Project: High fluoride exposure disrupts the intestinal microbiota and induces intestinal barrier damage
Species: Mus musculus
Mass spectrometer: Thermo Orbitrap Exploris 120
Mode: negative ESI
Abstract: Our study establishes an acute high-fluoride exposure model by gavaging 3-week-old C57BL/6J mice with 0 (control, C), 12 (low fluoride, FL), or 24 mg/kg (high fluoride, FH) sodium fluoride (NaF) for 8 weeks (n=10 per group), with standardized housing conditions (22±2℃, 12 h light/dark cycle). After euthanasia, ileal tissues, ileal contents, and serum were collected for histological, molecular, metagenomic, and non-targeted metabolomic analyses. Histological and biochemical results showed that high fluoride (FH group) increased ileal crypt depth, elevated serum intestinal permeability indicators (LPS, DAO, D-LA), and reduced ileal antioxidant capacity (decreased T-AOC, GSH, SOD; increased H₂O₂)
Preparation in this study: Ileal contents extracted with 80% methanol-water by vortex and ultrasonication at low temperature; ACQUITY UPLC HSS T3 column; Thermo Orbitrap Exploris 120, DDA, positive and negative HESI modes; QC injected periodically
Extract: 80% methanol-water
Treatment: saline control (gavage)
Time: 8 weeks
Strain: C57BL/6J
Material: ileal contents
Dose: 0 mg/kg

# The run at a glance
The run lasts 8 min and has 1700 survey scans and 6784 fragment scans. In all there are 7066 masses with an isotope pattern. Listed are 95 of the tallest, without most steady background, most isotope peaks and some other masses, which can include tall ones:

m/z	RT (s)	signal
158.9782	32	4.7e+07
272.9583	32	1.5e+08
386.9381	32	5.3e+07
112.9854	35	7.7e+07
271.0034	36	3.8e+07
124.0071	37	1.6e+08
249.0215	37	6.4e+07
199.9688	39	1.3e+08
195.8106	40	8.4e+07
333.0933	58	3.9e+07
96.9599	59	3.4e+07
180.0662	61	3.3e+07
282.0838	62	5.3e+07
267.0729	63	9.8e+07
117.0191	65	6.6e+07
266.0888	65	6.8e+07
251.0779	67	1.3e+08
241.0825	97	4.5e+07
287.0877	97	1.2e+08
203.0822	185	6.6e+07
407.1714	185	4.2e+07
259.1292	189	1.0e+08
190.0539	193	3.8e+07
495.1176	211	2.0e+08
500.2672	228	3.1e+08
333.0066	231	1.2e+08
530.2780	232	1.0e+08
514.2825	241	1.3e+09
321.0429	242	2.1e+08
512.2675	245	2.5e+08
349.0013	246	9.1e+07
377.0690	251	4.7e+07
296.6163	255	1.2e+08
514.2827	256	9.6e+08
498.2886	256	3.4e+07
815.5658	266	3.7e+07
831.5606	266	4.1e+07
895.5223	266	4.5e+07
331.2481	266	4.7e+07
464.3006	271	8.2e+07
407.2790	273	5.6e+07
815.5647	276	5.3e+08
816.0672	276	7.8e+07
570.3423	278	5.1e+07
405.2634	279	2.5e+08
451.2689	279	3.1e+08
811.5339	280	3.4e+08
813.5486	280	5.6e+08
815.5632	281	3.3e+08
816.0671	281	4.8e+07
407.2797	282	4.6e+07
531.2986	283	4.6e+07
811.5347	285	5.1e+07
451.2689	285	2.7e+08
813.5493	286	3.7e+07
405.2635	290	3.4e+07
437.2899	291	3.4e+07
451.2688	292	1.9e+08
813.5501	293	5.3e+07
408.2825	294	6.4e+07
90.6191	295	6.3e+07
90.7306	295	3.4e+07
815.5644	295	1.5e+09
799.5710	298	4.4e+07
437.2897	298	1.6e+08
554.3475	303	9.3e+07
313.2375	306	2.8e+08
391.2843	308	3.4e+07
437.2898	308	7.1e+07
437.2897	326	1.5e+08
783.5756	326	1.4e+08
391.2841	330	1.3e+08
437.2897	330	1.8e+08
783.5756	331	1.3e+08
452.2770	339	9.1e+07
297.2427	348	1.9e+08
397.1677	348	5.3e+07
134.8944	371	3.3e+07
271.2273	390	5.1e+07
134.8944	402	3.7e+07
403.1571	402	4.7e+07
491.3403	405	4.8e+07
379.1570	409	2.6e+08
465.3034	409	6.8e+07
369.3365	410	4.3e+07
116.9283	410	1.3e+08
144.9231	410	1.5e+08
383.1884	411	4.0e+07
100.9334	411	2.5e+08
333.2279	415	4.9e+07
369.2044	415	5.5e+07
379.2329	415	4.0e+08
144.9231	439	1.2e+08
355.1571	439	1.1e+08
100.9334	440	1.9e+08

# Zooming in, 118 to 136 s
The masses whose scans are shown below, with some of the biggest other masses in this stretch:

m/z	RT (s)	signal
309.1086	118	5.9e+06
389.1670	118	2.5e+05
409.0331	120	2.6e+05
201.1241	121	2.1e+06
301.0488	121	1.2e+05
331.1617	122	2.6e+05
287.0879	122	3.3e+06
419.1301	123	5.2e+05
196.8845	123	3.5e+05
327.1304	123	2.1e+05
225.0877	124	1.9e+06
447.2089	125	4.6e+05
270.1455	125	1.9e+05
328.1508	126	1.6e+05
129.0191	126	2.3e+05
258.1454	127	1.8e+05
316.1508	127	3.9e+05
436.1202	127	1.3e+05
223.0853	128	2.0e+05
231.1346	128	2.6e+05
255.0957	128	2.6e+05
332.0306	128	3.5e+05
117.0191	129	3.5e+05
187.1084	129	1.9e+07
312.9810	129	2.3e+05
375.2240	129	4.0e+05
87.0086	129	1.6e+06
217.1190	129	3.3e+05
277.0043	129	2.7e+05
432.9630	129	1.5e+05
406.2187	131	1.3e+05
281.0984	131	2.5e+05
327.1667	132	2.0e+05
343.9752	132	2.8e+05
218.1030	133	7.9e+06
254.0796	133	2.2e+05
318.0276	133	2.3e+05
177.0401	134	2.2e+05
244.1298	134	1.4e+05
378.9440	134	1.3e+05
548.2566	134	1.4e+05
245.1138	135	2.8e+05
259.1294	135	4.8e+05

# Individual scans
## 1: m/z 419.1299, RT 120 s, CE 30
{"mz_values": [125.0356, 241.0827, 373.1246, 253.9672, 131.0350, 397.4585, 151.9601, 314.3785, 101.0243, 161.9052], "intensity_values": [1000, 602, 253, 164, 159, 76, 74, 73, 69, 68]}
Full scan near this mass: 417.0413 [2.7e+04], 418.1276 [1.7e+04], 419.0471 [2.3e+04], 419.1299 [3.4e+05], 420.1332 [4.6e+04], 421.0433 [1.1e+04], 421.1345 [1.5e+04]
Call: Composition C16H23N2O11-; not identified further. (p = 0.99).
Assigned peaks:
  101.0243 = C4H5O3-
  125.0356 = C5H5N2O2-
  131.0350 = C5H7O4-
  241.0827 = C10H13N2O5-
  373.1246 = C15H21N2O9- (CH2O2 lost)

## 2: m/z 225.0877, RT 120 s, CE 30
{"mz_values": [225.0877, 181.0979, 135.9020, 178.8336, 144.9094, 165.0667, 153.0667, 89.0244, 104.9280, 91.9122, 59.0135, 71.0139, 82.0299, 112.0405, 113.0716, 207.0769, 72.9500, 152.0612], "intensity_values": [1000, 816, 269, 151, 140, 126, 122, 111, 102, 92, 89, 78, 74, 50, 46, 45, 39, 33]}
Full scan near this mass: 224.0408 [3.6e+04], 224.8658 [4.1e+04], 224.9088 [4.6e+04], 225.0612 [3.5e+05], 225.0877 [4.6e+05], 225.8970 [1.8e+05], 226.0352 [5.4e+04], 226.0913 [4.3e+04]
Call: Composition C10H13N2O4-; not identified further. (p = 0.95).
Assigned peaks:
  59.0135 = C2H3O2-
  71.0139 = C3H3O2-
  82.0299 = C4H4NO-
  89.0244 = C3H5O3-
  112.0405 = C5H6NO2-
  113.0716 = C5H9N2O-
  153.0667 = C7H9N2O2- (C3H4O2 lost)
  165.0667 = C8H9N2O2- (C2H4O2 lost)
  181.0979 = C9H13N2O2- (CO2 lost)
  207.0769 = C10H11N2O3- (H2O lost)
  225.0877 = precursor

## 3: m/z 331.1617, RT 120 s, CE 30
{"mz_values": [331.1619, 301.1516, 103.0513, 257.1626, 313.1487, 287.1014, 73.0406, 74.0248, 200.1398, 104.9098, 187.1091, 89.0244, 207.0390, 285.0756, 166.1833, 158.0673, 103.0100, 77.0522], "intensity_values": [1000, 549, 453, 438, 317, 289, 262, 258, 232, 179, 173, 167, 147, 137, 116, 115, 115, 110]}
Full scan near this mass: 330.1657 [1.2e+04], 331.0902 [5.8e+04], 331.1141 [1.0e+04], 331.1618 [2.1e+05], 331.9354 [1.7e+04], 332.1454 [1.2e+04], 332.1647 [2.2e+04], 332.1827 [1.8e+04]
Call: Tentative composition C13H23N4O6-. (p = 0.53).
Assigned peaks:
  73.0406 = C2H5N2O-
  74.0248 = C2H4NO2-
  89.0244 = C3H5O3-
  103.0513 = C3H7N2O2-
  187.1091 = C8H15N2O3-
  200.1398 = C9H18N3O2-
  301.1516 = C12H21N4O5- (CH2O lost)
  331.1619 = precursor

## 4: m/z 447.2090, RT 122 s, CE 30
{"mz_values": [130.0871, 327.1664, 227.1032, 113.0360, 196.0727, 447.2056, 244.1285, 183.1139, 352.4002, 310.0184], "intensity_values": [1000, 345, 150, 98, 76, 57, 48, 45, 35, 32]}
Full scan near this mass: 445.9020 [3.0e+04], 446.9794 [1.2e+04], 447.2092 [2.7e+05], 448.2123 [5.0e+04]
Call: C18H31N4O9-; most likely C18H32N4O9 as [M-H]-. No structure assigned. (p = 0.99).
Assigned peaks:
  113.0360 = C4H5N2O2-
  130.0871 = C6H12NO2-
  183.1139 = C9H15N2O2-
  196.0727 = C8H10N3O3-
  227.1032 = C10H15N2O4-
  447.2056 = precursor
Structure candidates for C18H32N4O9 [M-H]-, most likely first:
  9% CC(=O)NC1C(NC(=O)CC(N)C(=O)NC(CC(C)C)C(=O)O)OC(CO)C(O)C1O (in silico)
  4% CCC(C)C(NC(=O)C(N)CC(=O)NC1OC(CO)C(O)C(O)C1NC(C)=O)C(=O)O (in silico)
  87% not listed

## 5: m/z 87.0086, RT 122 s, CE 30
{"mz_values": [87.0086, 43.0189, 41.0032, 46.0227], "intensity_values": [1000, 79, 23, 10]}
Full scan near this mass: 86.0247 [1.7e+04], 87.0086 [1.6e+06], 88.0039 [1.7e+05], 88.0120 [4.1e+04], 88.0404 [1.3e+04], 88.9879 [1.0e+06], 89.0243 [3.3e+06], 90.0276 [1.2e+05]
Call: Composition C3H3O3-; not identified further. (p = 1.00).
Assigned peaks:
  41.0032 = C2HO- (CH2O2 lost)
  43.0189 = C2H3O- (CO2 lost)
  87.0086 = precursor

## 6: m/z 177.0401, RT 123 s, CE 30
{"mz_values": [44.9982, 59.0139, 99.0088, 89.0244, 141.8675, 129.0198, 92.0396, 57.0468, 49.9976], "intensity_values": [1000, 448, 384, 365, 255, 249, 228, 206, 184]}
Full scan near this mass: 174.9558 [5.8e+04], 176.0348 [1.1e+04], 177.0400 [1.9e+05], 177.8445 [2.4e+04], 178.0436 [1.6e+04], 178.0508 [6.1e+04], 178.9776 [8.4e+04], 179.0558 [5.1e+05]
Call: Composition C6H9O6-; not identified further. (p = 1.00).
Assigned peaks:
  44.9982 = CHO2-
  59.0139 = C2H3O2-
  89.0244 = C3H5O3- (C3H4O3 lost)
  99.0088 = C4H3O3- (C2H6O3 lost)
  129.0198 = C5H5O4- (CH4O2 lost)

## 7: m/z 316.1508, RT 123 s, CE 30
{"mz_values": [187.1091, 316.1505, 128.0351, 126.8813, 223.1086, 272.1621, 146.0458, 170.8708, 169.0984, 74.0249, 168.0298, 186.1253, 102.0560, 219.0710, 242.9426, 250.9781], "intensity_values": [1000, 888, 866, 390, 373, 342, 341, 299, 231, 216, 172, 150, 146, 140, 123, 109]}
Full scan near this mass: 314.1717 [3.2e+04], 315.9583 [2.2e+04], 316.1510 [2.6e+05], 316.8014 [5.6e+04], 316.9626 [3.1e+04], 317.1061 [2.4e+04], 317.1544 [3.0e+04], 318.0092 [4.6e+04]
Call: Composition C13H22N3O6-; not identified further. (p = 1.00).
Assigned peaks:
  74.0249 = C2H4NO2-
  102.0560 = C4H8NO2-
  128.0351 = C5H6NO3-
  146.0458 = C5H8NO4-
  168.0298 = C7H6NO4-
  169.0984 = C8H13N2O2-
  186.1253 = C8H16N3O2-
  187.1091 = C8H15N2O3-
  223.1086 = C11H15N2O3- (C2H7NO3 lost)
  316.1505 = precursor

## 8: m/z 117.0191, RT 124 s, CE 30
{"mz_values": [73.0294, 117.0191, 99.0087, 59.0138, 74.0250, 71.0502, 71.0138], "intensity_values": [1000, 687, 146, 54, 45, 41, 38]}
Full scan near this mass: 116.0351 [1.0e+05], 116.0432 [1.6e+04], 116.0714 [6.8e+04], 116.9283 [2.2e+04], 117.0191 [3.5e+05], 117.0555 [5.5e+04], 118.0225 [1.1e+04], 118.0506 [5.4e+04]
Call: Composition C4H5O4-; not identified further. (p = 1.00).
Assigned peaks:
  59.0138 = C2H3O2- (C2H2O2 lost)
  73.0294 = C3H5O2- (CO2 lost)
  99.0087 = C4H3O3- (H2O lost)
  117.0191 = precursor

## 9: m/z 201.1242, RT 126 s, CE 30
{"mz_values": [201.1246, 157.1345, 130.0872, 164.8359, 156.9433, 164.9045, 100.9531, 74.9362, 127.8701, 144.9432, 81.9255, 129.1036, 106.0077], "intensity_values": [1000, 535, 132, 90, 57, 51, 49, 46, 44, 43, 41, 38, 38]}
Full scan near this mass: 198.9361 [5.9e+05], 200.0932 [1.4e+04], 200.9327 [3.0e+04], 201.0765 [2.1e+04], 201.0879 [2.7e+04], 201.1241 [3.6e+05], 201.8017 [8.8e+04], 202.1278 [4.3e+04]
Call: C9H17N2O3-; most likely C9H18N2O3 as [M-H]-. No structure assigned. (p = 0.97). Likely class: Carboxylic acids and derivatives.
Assigned peaks:
  129.1036 = C6H13N2O- (C3H4O2 lost)
  130.0872 = C6H12NO2- (C3H5NO lost)
  157.1345 = C8H17N2O- (CO2 lost)
  201.1246 = precursor
Structure candidates for C9H18N2O3 [M-H]-, most likely first:
  13% Ala-Ile, CCC(C)C(NC(=O)C(C)N)C(=O)O
  11% Ala-Leu, CC(C)CC(NC(=O)C(C)N)C(=O)O
  76% not listed

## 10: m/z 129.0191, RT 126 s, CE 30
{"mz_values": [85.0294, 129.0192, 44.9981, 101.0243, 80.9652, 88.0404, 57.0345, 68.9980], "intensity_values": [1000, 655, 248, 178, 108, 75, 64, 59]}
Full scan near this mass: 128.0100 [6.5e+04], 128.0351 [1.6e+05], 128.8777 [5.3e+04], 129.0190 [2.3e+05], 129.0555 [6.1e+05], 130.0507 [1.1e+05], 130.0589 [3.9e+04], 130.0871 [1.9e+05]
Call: C5H5O4-; most likely C5H6O4 as [M-H]-. No structure assigned. (p = 0.95).
Assigned peaks:
  44.9981 = CHO2- (C4H4O2 lost)
  57.0345 = C3H5O- (C2O3 lost)
  68.9980 = C3HO2- (C2H4O2 lost)
  85.0294 = C4H5O2- (CO2 lost)
  101.0243 = C4H5O3- (CO lost)
  129.0192 = precursor
Structure candidates for C5H6O4 [M-H]-, most likely first:
  16% Citraconic acid, CC(=CC(=O)O)C(=O)O
  7% 2-methyl-3,4-dioxobutanoic acid, CC(C(=O)O)C(=O)C=O
  4% O=C1CCC(C(=O)O)O1
  4% 2,5-dioxopentanoic acid, O=CCCC(=O)C(=O)O
  69% not listed

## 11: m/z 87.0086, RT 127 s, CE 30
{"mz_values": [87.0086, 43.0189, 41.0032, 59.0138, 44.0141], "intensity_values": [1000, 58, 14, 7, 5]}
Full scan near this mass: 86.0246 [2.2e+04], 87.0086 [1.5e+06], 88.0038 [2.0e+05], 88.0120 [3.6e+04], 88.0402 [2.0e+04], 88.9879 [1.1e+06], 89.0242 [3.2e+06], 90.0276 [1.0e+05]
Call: Composition C3H3O3-; not identified further. (p = 1.00).
Assigned peaks:
  41.0032 = C2HO- (CH2O2 lost)
  43.0189 = C2H3O- (CO2 lost)
  59.0138 = C2H3O2- (CO lost)
  87.0086 = precursor

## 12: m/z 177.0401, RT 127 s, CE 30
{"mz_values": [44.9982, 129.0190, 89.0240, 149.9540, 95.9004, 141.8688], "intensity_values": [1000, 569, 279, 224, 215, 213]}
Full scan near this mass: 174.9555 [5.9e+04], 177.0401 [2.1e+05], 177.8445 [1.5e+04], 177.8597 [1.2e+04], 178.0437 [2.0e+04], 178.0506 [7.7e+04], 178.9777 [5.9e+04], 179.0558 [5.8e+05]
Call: Composition C6H9O6-; not identified further. (p = 0.98).
Assigned peaks:
  44.9982 = CHO2-
  89.0240 = C3H5O3- (C3H4O3 lost)
  129.0190 = C5H5O4- (CH4O2 lost)

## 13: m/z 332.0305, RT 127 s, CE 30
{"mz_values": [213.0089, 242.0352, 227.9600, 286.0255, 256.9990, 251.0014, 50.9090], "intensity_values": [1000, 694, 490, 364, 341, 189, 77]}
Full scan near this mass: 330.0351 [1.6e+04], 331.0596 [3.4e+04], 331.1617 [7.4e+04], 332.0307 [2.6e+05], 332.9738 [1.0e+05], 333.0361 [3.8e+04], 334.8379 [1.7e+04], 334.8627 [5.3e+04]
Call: Precursor loses CH2O2 to 286.0255, C2H5NO2 to 256.9990. No confident formula. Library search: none.

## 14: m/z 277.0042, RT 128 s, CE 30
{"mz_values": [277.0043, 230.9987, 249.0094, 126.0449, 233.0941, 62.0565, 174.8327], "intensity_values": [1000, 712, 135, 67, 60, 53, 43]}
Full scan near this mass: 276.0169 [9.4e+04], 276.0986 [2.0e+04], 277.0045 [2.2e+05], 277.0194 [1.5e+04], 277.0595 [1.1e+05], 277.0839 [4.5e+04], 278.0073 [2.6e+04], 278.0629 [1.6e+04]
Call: Precursor loses CO to 249.0094, CH2O2 to 230.9987. No confident formula. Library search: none.

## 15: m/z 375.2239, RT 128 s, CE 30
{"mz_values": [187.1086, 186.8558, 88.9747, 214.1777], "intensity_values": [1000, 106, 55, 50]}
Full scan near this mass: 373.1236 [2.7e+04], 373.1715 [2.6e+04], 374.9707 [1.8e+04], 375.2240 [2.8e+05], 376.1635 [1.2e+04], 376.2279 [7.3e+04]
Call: Tentative composition C16H31N4O6-. This scan alone may not settle the call. (p = 0.87).
Assigned peaks:
  187.1086 = C8H15N2O3-

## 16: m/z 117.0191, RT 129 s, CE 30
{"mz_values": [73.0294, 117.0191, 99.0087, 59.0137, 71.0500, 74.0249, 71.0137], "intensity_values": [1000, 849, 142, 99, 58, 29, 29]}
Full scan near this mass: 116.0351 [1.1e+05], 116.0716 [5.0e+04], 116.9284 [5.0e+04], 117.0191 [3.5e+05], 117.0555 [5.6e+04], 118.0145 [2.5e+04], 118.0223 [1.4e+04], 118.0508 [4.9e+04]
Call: Composition C4H5O4-; not identified further. (p = 1.00).
Assigned peaks:
  59.0137 = C2H3O2- (C2H2O2 lost)
  73.0294 = C3H5O2- (CO2 lost)
  99.0087 = C4H3O3- (H2O lost)
  117.0191 = precursor

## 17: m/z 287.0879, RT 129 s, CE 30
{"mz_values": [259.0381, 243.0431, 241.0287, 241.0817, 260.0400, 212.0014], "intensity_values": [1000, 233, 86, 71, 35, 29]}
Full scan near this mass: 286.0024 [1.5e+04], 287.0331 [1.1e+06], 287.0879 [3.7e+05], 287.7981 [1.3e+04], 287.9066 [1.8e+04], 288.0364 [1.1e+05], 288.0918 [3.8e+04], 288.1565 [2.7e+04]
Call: Composition C11H15N2O7-; not identified further. Some main peaks are unassigned, so the spectrum may be mixed. The spectrum may be mixed.

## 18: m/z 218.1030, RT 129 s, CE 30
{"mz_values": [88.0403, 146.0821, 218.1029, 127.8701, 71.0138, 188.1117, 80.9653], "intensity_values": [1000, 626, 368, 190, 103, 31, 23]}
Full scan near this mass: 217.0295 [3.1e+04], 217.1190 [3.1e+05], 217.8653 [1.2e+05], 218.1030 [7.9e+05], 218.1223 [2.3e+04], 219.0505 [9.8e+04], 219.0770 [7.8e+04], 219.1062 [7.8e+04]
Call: C9H17NO5, seen as [M-H]-; assigned to pantothenic acid, CC(C)(CO)C(O)C(=O)NCCC(=O)O. (p = 0.96). Likely class: Organooxygen compounds.
Assigned peaks:
  71.0138 = C3H3O2-
  88.0403 = C3H6NO2-
  146.0821 = C6H12NO3- (piece *NC(=O)C(O)C(C)(C)CO)
  218.1029 = precursor
Structure candidates for C9H17NO5 [M-H]-, most likely first:
  96% pantothenic acid, CC(C)(CO)C(O)C(=O)NCCC(=O)O
  4% not listed

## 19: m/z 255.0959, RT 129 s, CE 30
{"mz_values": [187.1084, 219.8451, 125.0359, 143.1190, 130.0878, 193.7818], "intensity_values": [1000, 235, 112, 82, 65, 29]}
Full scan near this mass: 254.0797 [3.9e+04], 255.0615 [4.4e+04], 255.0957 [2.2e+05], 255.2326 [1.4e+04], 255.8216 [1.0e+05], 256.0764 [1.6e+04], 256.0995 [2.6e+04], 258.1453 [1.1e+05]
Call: C9H16N2NaO5-; most likely C8H16N2O3 as [M-H+HCOONa]-. No structure assigned. This ion alone may not settle the call. (p = 0.83).
Assigned peaks:
  125.0359 = C5H5N2O2-
  130.0878 = C6H12NO2-
  143.1190 = C7H15N2O-
  187.1084 = C8H15N2O3- (CHNaO2 lost)

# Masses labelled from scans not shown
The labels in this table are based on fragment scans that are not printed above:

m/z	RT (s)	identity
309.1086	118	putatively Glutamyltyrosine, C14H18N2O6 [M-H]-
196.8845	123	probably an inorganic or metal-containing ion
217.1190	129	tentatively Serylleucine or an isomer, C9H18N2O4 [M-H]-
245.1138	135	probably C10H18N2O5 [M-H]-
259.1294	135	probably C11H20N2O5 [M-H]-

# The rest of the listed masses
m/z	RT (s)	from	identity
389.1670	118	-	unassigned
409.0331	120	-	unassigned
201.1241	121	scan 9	probably C9H18N2O3 [M-H]-
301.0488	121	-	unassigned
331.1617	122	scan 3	tentatively C13H23N4O6-
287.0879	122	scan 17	probably C11H15N2O7- (the spectrum may be mixed)
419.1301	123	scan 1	C16H23N2O11-
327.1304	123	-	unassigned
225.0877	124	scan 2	C10H13N2O4-
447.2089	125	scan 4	probably C18H32N4O9 [M-H]-
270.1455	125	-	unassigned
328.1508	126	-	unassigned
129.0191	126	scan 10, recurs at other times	probably C5H6O4 [M-H]- (perhaps background, or a peak's tail)
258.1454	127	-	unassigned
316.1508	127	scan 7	C13H22N3O6-
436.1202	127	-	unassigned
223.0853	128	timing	probably [M+Cl]- of the molecule that gives 255.0957 (C8H16N2O3)
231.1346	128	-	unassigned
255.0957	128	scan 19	probably C8H16N2O3 [M-H+HCOONa]-
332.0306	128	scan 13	unassigned
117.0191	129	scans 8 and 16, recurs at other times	C4H5O4- (perhaps background, or a peak's tail)
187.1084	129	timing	probably [M-H]- of the molecule that gives 255.0957 (C8H16N2O3)
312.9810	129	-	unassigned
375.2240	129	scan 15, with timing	probably [2M-H]- of the molecule that gives 255.0957 (C8H16N2O3)
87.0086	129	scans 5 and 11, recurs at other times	C3H3O3- (perhaps background, or a peak's tail)
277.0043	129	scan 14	unassigned
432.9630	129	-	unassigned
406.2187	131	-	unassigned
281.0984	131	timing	probably [M+NO3]- of the molecule that gives 218.1030 (pantothenic acid)
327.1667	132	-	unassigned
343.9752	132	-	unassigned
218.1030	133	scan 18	pantothenic acid, C9H17NO5 [M-H]-
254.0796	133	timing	probably [M+Cl]- of the molecule that gives 218.1030 (pantothenic acid)
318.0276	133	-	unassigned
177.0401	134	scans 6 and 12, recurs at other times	C6H9O6- (perhaps background, or a peak's tail)
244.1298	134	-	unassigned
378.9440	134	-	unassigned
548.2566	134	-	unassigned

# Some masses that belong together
- At 128 s, 4 masses probably come from one molecule, C8H16N2O3: 255.0957 [M-H+HCOONa]-, 187.1084 [M-H]-, 223.0853 [M+Cl]- and 375.2240 [2M-H]-.
- At 133 s, 3 masses probably come from one molecule, pantothenic acid (C9H17NO5): 218.1030 [M-H]-, 254.0796 [M+Cl]- and 281.0984 [M+NO3]-.